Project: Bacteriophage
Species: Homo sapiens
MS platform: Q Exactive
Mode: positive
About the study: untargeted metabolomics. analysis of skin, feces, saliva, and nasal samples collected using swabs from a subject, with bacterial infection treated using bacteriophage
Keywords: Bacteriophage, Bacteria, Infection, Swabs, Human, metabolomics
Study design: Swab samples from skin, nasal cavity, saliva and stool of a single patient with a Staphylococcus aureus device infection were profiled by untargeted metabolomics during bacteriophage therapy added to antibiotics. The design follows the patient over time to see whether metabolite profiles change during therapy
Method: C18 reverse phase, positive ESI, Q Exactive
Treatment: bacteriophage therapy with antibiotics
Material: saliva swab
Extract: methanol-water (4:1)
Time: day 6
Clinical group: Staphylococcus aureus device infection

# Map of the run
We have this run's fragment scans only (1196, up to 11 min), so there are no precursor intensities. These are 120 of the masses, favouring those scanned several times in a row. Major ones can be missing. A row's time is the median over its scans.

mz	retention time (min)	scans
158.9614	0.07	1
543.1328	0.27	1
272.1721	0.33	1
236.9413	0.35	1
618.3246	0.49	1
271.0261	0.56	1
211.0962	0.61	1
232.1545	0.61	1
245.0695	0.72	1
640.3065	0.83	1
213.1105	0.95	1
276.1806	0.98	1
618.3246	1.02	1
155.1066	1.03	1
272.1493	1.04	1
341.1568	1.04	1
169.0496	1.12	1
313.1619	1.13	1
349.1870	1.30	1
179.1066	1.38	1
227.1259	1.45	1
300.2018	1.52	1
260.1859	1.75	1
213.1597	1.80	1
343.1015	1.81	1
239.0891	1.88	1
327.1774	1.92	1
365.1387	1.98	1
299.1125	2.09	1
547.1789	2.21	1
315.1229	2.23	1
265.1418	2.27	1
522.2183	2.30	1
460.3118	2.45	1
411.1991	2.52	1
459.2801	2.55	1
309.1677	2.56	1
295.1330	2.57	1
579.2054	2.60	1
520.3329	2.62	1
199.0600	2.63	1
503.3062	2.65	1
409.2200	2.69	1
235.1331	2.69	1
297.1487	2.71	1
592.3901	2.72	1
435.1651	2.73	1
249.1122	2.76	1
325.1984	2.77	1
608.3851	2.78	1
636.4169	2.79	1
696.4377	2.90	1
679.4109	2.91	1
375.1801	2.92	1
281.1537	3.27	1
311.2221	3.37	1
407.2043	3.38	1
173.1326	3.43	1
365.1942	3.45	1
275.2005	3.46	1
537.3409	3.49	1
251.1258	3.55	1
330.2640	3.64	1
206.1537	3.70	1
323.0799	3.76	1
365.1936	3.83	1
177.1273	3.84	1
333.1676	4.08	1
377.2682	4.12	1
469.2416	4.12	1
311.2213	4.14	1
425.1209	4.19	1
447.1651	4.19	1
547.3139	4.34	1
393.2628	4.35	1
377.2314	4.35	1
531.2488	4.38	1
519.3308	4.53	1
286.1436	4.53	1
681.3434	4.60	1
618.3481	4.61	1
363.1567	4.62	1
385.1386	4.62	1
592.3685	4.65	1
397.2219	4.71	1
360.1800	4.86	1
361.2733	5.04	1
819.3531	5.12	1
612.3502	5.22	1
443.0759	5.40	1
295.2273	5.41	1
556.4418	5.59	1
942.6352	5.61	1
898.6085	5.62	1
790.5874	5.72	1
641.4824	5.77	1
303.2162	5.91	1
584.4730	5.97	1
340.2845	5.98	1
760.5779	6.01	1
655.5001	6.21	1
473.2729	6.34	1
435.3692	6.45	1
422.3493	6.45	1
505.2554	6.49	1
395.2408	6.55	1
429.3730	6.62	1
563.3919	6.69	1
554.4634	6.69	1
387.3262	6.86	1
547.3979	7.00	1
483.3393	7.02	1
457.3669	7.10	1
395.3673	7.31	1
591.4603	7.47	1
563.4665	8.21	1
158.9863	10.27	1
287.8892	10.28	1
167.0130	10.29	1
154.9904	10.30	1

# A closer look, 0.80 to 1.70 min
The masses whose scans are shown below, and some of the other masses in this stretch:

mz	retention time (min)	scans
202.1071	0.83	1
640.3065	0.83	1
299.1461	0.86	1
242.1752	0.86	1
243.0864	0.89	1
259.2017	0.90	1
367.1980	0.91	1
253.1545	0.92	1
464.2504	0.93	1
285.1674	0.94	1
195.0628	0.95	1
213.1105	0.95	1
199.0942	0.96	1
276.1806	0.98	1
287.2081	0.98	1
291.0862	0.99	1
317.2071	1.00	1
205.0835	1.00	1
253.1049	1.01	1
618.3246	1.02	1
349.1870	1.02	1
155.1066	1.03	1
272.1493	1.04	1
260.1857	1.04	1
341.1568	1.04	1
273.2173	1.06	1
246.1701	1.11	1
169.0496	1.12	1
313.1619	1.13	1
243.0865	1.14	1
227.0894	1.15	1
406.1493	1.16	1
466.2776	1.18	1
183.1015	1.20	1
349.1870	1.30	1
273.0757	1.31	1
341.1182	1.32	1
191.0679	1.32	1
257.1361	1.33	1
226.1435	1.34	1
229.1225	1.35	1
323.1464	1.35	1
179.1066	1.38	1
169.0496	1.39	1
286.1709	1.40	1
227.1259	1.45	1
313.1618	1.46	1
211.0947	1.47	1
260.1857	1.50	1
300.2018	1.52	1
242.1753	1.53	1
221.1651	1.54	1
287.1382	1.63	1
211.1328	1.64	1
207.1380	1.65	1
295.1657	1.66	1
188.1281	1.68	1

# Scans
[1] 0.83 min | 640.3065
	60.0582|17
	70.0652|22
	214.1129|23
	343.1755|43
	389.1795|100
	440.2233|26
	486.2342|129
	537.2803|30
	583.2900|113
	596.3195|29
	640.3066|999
Ion C29H43N7NaO8+, likely [M+Na]+ of C29H43N7O8; structure open. (p = 0.88). Class: Polypeptides. Another ion of the same compound would help confirm this.
Peaks:
70.0652 C4H8N+
440.2233 C16H31N7NaO6+
583.2900 C29H39N6O7+
640.3066 precursor

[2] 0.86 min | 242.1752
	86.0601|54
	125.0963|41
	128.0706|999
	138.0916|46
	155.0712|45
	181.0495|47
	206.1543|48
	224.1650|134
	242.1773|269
Ion C13H24NO3+, likely [M+H]+ of C13H23NO3; structure open. (p = 0.81).
Peaks:
86.0601 C4H8NO+
125.0963 C8H13O+
128.0706 C6H10NO2+
138.0916 C8H12NO+
155.0712 C8H11O3+ (loss of C5H13N)
206.1543 C13H20NO+ (loss of 2 H2O)
224.1650 C13H22NO2+ (loss of H2O)
242.1773 precursor

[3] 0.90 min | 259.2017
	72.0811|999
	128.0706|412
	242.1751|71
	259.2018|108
Elutes with scan 2, and together they fit one molecule, C13H23NO3, as [M+H]+ there and [M+NH4]+ here. So this ion is probably C13H27N2O3+.
Peaks:
72.0811 C4H10N+
128.0706 C6H10NO2+
242.1751 C13H24NO3+ (loss of NH3)
259.2018 precursor

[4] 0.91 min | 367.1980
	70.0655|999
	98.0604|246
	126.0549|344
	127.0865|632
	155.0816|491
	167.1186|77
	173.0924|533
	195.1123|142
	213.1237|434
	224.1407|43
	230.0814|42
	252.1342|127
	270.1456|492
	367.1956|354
Ion C17H27N4O5+, likely [M+H]+ of C17H26N4O5; structure open. (p = 1.00). Class: Polypeptides.
Structure candidates for C17H26N4O5 [M+H]+, most likely first:
O=C(O)CNC(=O)C1CCCN1C(=O)C1CCCN1C(=O)C1CCCN1 (in silico), p=0.09
O=C(O)C1CCCN1C(=O)CNC(=O)C1CCCN1C(=O)C1CCCN1 (in silico), p=0.07
not listed, p=0.84
Peaks:
70.0655 C4H8N+
98.0604 C5H8NO+
126.0549 C6H8NO2+
127.0865 C6H11N2O+
155.0816 C7H11N2O2+
167.1186 C9H15N2O+
173.0924 C7H13N2O3+
195.1123 C10H15N2O2+
213.1237 C10H17N2O3+
252.1342 C12H18N3O3+
270.1456 C12H20N3O4+ (loss of C5H7NO)
367.1956 precursor

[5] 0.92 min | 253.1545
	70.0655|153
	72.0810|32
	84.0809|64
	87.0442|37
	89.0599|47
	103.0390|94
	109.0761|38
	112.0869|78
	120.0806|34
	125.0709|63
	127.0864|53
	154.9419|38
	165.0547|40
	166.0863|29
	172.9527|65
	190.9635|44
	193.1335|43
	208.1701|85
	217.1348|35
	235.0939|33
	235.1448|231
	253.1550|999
Tentative composition C13H21N2O3+. Another ion of the same compound would help confirm this. (p = 0.61).
Peaks:
70.0655 C4H8N+
72.0810 C4H10N+
84.0809 C5H10N+
87.0442 C4H7O2+
103.0390 C4H7O3+
109.0761 C6H9N2+
120.0806 C8H10N+
125.0709 C6H9N2O+
127.0864 C6H11N2O+
165.0547 C9H9O3+ (loss of C4H12N2)
166.0863 C9H12NO2+ (loss of C4H9NO)
193.1335 C11H17N2O+ (loss of C2H4O2)
235.1448 C13H19N2O2+ (loss of H2O)
253.1550 precursor

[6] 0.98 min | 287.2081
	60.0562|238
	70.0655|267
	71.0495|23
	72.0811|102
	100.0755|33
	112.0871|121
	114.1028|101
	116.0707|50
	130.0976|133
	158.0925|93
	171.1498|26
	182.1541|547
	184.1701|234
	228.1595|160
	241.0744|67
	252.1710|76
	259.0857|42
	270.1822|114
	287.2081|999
Ion C13H27N4O3+, likely [M+H]+ of C13H26N4O3; structure open. (p = 0.98). Class: Carboxylic acids and derivatives.
Peaks:
70.0655 C4H8N+
71.0495 C4H7O+
72.0811 C4H10N+
100.0755 C5H10NO+
112.0871 C5H10N3+
114.1028 C5H12N3+
116.0707 C5H10NO2+
130.0976 C5H12N3O+
158.0925 C6H12N3O2+
171.1498 C9H19N2O+
182.1541 C11H20NO+
184.1701 C11H22NO+
228.1595 C12H22NO3+ (loss of CH5N3)
252.1710 C13H22N3O2+ (loss of H2O + NH3)
270.1822 C13H24N3O3+ (loss of NH3)
287.2081 precursor

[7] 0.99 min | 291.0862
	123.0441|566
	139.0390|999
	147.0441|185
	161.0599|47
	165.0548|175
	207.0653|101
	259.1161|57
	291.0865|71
epicatechin, C15H14O6, [M+H]+, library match (level 2). SMILES Oc1cc(O)c2c(c1)OC(c1ccc(O)c(O)c1)C(O)C2 Alternative with the same formula: 3`,4,4`,5,7-Pentahydroxyflavan (Oc1cc(O)c2c(c1)OC(c1ccc(O)c(O)c1)CC2O). Compound class: Phenylpropanoids and polyketides / Flavonoids.
Peaks:
123.0441 C7H7O2+
139.0390 C7H7O3+
147.0441 C9H7O2+
161.0599 C10H9O2+
165.0548 C9H9O3+
207.0653 C11H11O4+ (loss of C4H4O2)
291.0865 precursor

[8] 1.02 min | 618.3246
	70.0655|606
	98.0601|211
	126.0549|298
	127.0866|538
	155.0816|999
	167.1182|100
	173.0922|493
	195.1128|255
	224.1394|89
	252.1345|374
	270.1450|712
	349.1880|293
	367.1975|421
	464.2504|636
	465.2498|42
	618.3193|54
Ion C29H44N7O8+, likely [M+H]+ of C29H43N7O8; structure open. (p = 0.98). Class: Polypeptides.
Structure candidates for C29H43N7O8 [M+H]+, most likely first:
NCC(=O)N1CCCC1C(=O)N1CCCC1C(=O)N1CCCC1C(=O)N1CCCC1C(=O)N1CCCC1C(=O)NCC(=O)O (in silico), p=0.20
not listed, p=0.80
Peaks:
70.0655 C4H8N+
98.0601 C5H8NO+
126.0549 C6H8NO2+
127.0866 C6H11N2O+
155.0816 C7H11N2O2+
167.1182 C9H15N2O+
173.0922 C7H13N2O3+
195.1128 C10H15N2O2+
224.1394 C11H18N3O2+
252.1345 C12H18N3O3+
270.1450 C12H20N3O4+
349.1880 C17H25N4O4+
367.1975 C17H27N4O5+
464.2504 C22H34N5O6+
618.3193 precursor

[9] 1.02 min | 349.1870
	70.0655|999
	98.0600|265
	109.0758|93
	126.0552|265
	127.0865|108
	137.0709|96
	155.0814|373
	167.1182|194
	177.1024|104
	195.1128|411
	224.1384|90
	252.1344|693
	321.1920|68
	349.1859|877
Ion C17H25N4O4+, likely [M+H]+ of C17H24N4O4; structure open. (p = 0.95).
Structure candidates, most likely first:
O=C1NCC(=O)N2CCCC2C(=O)N2CCCC2C(=O)N2CCCC12 as [M+H]+ (in silico), p=0.14
O=C(O)C1CCCN1C(=O)CNC(=O)C1CCCN1C(=O)C1CCCN1 as [M+H-H2O]+ (in silico), p=0.04
not listed, p=0.82
Peaks:
70.0655 C4H8N+
98.0600 C5H8NO+
109.0758 C6H9N2+
126.0552 C6H8NO2+
127.0865 C6H11N2O+
137.0709 C7H9N2O+
155.0814 C7H11N2O2+
167.1182 C9H15N2O+
177.1024 C10H13N2O+
195.1128 C10H15N2O2+
252.1344 C12H18N3O3+ (loss of C5H7NO)
321.1920 C16H25N4O3+ (loss of CO)
349.1859 precursor

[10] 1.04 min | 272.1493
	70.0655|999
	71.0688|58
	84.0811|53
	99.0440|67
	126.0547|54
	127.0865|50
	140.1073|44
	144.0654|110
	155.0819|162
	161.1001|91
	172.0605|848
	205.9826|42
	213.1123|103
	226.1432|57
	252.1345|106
Ion C13H22NO5+, likely [M+H]+ of C13H21NO5; structure open. (p = 0.89).
Peaks:
70.0655 C4H8N+
84.0811 C5H10N+
99.0440 C5H7O2+
126.0547 C6H8NO2+
140.1073 C8H14NO+
144.0654 C6H10NO3+
172.0605 C7H10NO4+
213.1123 C11H17O4+ (loss of C2H5NO)
226.1432 C12H20NO3+ (loss of CH2O2)

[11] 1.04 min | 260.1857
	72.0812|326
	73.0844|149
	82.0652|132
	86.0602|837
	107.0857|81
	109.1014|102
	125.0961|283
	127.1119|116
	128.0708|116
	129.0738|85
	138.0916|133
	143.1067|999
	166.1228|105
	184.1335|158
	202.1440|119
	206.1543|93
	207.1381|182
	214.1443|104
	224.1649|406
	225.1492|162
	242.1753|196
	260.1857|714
Ion formula C13H26NO4+; adduct and structure open. (p = 0.93).
Peaks:
72.0812 C4H10N+
82.0652 C5H8N+
86.0602 C4H8NO+
107.0857 C8H11+
109.1014 C8H13+
125.0961 C8H13O+
127.1119 C8H15O+
128.0708 C6H10NO2+
138.0916 C8H12NO+
143.1067 C8H15O2+
166.1228 C10H16NO+
184.1335 C10H18NO2+ (loss of C3H8O2)
202.1440 C10H20NO3+ (loss of C3H6O)
206.1543 C13H20NO+ (loss of 3 H2O)
207.1381 C13H19O2+ (loss of 2 H2O + NH3)
214.1443 C11H20NO3+ (loss of C2H6O)
224.1649 C13H22NO2+ (loss of 2 H2O)
225.1492 C13H21O3+ (loss of H2O + NH3)
242.1753 C13H24NO3+ (loss of H2O)
260.1857 precursor

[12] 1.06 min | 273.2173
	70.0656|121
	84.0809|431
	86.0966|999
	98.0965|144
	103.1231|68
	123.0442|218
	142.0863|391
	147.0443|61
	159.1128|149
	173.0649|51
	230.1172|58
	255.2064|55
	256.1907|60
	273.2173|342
Ion C14H29N2O3+, likely [M+H]+ of C14H28N2O3; structure open. (p = 0.87).
Peaks:
70.0656 C4H8N+
84.0809 C5H10N+
86.0966 C5H12N+
98.0965 C6H12N+
103.1231 C5H15N2+
123.0442 C7H7O2+
142.0863 C7H12NO2+
159.1128 C7H15N2O2+
255.2064 C14H27N2O2+ (loss of H2O)
256.1907 C14H26NO3+ (loss of NH3)
273.2173 precursor

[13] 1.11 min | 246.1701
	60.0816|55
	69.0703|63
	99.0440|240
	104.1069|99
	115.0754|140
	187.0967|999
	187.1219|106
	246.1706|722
Tentative composition C12H24NO4+. (p = 0.90). Class: Organonitrogen compounds.
Peaks:
60.0816 C3H10N+
69.0703 C5H9+
99.0440 C5H7O2+
104.1069 C5H14NO+
115.0754 C6H11O2+
187.0967 C9H15O4+ (loss of C3H9N)
246.1706 precursor

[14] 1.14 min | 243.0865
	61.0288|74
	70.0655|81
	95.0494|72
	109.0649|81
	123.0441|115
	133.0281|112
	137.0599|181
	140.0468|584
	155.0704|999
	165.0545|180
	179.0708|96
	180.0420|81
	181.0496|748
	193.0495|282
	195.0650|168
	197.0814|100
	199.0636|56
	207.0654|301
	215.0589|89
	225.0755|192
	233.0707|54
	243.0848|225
Ion C11H15O6+, likely [M+H]+ of C11H14O6; structure open. (p = 0.99). Class: Organooxygen compounds.
Structure candidates for C11H14O6 [M+H]+, most likely first:
2,3-dihydroxy-1-(4-hydroxy-3,5-dimethoxyphenyl)propan-1-one, COc1cc(C(=O)C(O)CO)cc(OC)c1O, p=0.48
methyl 2-hydroxy-2-(4-hydroxy-3,5-dimethoxyphenyl)acetate, COC(=O)C(O)c1cc(OC)c(O)c(OC)c1, p=0.04
not listed, p=0.48
Peaks:
61.0288 C2H5O2+
95.0494 C6H7O+
109.0649 C7H9O+
123.0441 C7H7O2+
133.0281 C8H5O2+
137.0599 C8H9O2+
140.0468 C7H8O3+•
155.0704 C8H11O3+ (loss of C3H4O3)
165.0545 C9H9O3+ (loss of C2H6O3)
179.0708 C10H11O3+ (loss of CH2O2 + H2O)
181.0496 C9H9O4+ (loss of C2H6O2)
193.0495 C10H9O4+
195.0650 C10H11O4+ (loss of CH4O2)
197.0814 C10H13O4+ (loss of CH2O2)
207.0654 C11H11O4+ (loss of 2 H2O)
225.0755 C11H13O5+ (loss of H2O)
243.0848 precursor

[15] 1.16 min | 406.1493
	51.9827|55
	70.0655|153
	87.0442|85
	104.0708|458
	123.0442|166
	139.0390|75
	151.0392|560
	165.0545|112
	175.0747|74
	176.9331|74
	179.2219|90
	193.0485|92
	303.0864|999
Ion C20H24NO8+, likely [M+H]+ of C20H23NO8; structure open. (p = 0.92). Class: Flavonoids.
Structure candidates for C20H23NO8 [M+H]+, most likely first:
O=C(O)CCCNCc1c(O)cc(O)c2c1OC(c1ccc(O)c(O)c1)C(O)C2 (in silico), p=0.20
not listed, p=0.80
Peaks:
70.0655 C4H8N+
87.0442 C4H7O2+
104.0708 C4H10NO2+
123.0442 C7H7O2+
139.0390 C7H7O3+
151.0392 C8H7O3+
165.0545 C9H9O3+
175.0747 C11H11O2+
303.0864 C16H15O6+

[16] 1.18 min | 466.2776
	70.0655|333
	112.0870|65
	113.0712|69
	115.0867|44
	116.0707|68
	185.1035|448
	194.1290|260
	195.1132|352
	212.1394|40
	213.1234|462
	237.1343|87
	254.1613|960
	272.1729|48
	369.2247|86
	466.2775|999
Ion C21H36N7O5+, likely [M+H]+ of C21H35N7O5; structure open. (p = 0.95). Class: Polypeptides.
Structure candidates for C21H35N7O5 [M+H]+, most likely first:
N=C(N)NCCCC(NC(=O)C1CCCN1)C(=O)N1CCCC1C(=O)N1CCCC1C(=O)O (in silico), p=0.19
N=C(N)NCCCC(N)C(=O)N1CCCC1C(=O)N1CCCC1C(=O)N1CCCC1C(=O)O (in silico), p=0.03
not listed, p=0.78
Peaks:
70.0655 C4H8N+
112.0870 C5H10N3+
113.0712 C5H9N2O+
115.0867 C5H11N2O+
116.0707 C5H10NO2+
185.1035 C7H13N4O2+
194.1290 C10H16N3O+
195.1132 C10H15N2O2+
212.1394 C10H18N3O2+
213.1234 C10H17N2O3+
237.1343 C11H17N4O2+
254.1613 C11H20N5O2+
369.2247 C16H29N6O4+ (loss of C5H7NO)
466.2775 precursor

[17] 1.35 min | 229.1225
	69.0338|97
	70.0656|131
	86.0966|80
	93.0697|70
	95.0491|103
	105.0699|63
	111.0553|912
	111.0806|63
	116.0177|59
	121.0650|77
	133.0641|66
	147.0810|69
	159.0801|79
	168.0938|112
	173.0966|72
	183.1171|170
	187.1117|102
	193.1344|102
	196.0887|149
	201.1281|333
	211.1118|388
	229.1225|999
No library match. No formula scored well. Mass differences fit H2O to 211.1118, CO to 201.1281, C2H2O to 187.1117, CH2O2 to 183.1171. Small ions: 121.0650 C8H9O+, 111.0806 C7H11O+, 105.0699 C8H9+, 95.0491 C6H7O+, 93.0697 C7H9+, 86.0966 C5H12N+, 70.0656 C4H8N+, 69.0338 C4H5O+.

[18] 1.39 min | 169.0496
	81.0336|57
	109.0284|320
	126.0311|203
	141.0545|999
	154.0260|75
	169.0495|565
Ion C8H9O4+, likely [M+H]+ of C8H8O4; structure open. (p = 0.85).
Peaks:
81.0336 C5H5O+ (loss of C3H4O3)
109.0284 C6H5O2+ (loss of C2H4O2)
126.0311 C6H6O3+•
141.0545 C7H9O3+ (loss of CO)
169.0495 precursor

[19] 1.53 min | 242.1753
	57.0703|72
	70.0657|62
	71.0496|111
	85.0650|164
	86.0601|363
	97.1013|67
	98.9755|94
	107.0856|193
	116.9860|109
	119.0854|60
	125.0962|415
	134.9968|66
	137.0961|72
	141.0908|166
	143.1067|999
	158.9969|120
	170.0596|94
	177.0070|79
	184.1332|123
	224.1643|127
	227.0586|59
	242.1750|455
Tentative composition C13H24NO3+. (p = 0.53).
Peaks:
57.0703 C4H9+
70.0657 C4H8N+
71.0496 C4H7O+
85.0650 C5H9O+
86.0601 C4H8NO+
97.1013 C7H13+
107.0856 C8H11+
119.0854 C9H11+
125.0962 C8H13O+
137.0961 C9H13O+
141.0908 C8H13O2+
143.1067 C8H15O2+ (loss of C5H9NO)
184.1332 C10H18NO2+ (loss of C3H6O)
224.1643 C13H22NO2+ (loss of H2O)
242.1750 precursor

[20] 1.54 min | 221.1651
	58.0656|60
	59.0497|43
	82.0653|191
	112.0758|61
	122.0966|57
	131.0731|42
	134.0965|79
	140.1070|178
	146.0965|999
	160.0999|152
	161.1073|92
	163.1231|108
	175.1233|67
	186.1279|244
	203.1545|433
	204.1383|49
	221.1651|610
Ion C13H21N2O+, likely [M+H]+ of C13H20N2O; structure open. (p = 0.86).
Peaks:
58.0656 C3H8N+
59.0497 C3H7O+
82.0653 C5H8N+
112.0758 C6H10NO+
122.0966 C8H12N+ (loss of C5H9NO)
134.0965 C9H12N+ (loss of C4H9NO)
140.1070 C8H14NO+ (loss of C5H7N)
146.0965 C10H12N+ (loss of C3H9NO)
160.0999 C10H12N2+•
161.1073 C10H13N2+ (loss of C3H8O)
163.1231 C10H15N2+ (loss of C3H6O)
175.1233 C11H15N2+ (loss of C2H6O)
186.1279 C13H16N+ (loss of H2O + NH3)
203.1545 C13H19N2+ (loss of H2O)
204.1383 C13H18NO+ (loss of NH3)
221.1651 precursor

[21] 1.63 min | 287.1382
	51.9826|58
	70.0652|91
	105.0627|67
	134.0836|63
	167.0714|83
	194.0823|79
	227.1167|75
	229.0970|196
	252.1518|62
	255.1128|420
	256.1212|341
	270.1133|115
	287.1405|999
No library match. Ranked ion formulas (unconfirmed): C16H19N2O3+, score 0.88. The first would be C16H18N2O3 as [M+H]+. If C16H19N2O3+: assigned ions: 270.1133 C16H16NO3+, 255.1128 C15H15N2O2+, 229.0970 C13H13N2O2+, 167.0714 C9H11O3+, 70.0652 C4H8N+. Mass differences fit CH4O to 255.1128, C2H4O2 to 227.1167.

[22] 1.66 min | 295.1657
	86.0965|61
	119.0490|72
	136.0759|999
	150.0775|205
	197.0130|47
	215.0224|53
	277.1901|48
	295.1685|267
Ion C15H23N2O4+, likely [M+H]+ of C15H22N2O4; structure open. (p = 0.97). Class: Carboxylic acids and derivatives.
Structure candidates for C15H22N2O4 [M+H]+, most likely first:
H-Tyr-Ile-OH, CCC(C)C(NC(=O)C(N)Cc1ccc(O)cc1)C(=O)O, p=0.23
H-Tyr-Leu-OH, CC(C)CC(NC(=O)C(N)Cc1ccc(O)cc1)C(=O)O, p=0.12
not listed, p=0.65
Peaks:
86.0965 C5H12N+
119.0490 C8H7O+
136.0759 C8H10NO+
295.1685 precursor

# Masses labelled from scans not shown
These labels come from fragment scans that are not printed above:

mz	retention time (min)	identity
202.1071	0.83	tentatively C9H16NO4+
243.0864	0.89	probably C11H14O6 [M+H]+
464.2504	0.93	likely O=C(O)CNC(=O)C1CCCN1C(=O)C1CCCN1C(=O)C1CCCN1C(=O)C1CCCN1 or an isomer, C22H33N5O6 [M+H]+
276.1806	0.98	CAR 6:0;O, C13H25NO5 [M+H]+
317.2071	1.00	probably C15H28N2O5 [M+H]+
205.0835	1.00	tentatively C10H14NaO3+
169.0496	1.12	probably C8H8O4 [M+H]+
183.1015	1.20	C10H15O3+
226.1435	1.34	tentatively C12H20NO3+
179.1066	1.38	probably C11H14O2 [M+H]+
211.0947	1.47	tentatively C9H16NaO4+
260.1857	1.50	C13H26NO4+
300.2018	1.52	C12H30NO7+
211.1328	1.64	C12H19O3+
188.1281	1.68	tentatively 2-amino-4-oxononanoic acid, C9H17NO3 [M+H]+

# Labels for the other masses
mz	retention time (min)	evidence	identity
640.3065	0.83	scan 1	probably C29H43N7O8 [M+Na]+
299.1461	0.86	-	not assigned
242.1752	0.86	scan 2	probably C13H23NO3 [M+H]+
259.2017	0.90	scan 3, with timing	probably [M+NH4]+ of the molecule that gives 242.1752 (C13H23NO3)
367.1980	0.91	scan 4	probably C17H26N4O5 [M+H]+
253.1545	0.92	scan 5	tentatively C13H21N2O3+
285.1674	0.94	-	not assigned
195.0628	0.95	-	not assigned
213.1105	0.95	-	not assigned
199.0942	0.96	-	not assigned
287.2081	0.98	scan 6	probably C13H26N4O3 [M+H]+
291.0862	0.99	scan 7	putatively epicatechin or an isomer, C15H14O6 [M+H]+
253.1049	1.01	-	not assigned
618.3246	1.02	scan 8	probably C29H43N7O8 [M+H]+
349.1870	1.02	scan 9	probably C17H24N4O4 [M+H]+
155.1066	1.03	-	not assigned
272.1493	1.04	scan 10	probably C13H21NO5 [M+H]+
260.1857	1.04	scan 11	C13H26NO4+
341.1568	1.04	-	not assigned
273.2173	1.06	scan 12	probably C14H28N2O3 [M+H]+
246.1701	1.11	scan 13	tentatively C12H24NO4+
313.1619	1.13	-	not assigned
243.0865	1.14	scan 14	probably C11H14O6 [M+H]+
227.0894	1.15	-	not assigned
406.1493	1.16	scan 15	probably C20H23NO8 [M+H]+
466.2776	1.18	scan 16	probably C21H35N7O5 [M+H]+
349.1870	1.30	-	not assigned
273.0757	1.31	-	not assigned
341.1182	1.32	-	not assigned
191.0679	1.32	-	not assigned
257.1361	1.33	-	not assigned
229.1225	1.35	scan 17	not assigned
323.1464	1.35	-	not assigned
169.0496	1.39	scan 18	probably C8H8O4 [M+H]+
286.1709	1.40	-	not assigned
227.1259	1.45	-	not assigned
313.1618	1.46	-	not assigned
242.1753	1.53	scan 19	tentatively C13H24NO3+
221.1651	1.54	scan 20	probably C13H20N2O [M+H]+
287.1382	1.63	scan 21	not assigned
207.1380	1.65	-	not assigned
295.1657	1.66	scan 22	probably C15H22N2O4 [M+H]+

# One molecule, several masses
- At 0.86 min, 2 masses probably come from one molecule, C13H23NO3: 242.1752 [M+H]+ and 259.2017 [M+NH4]+.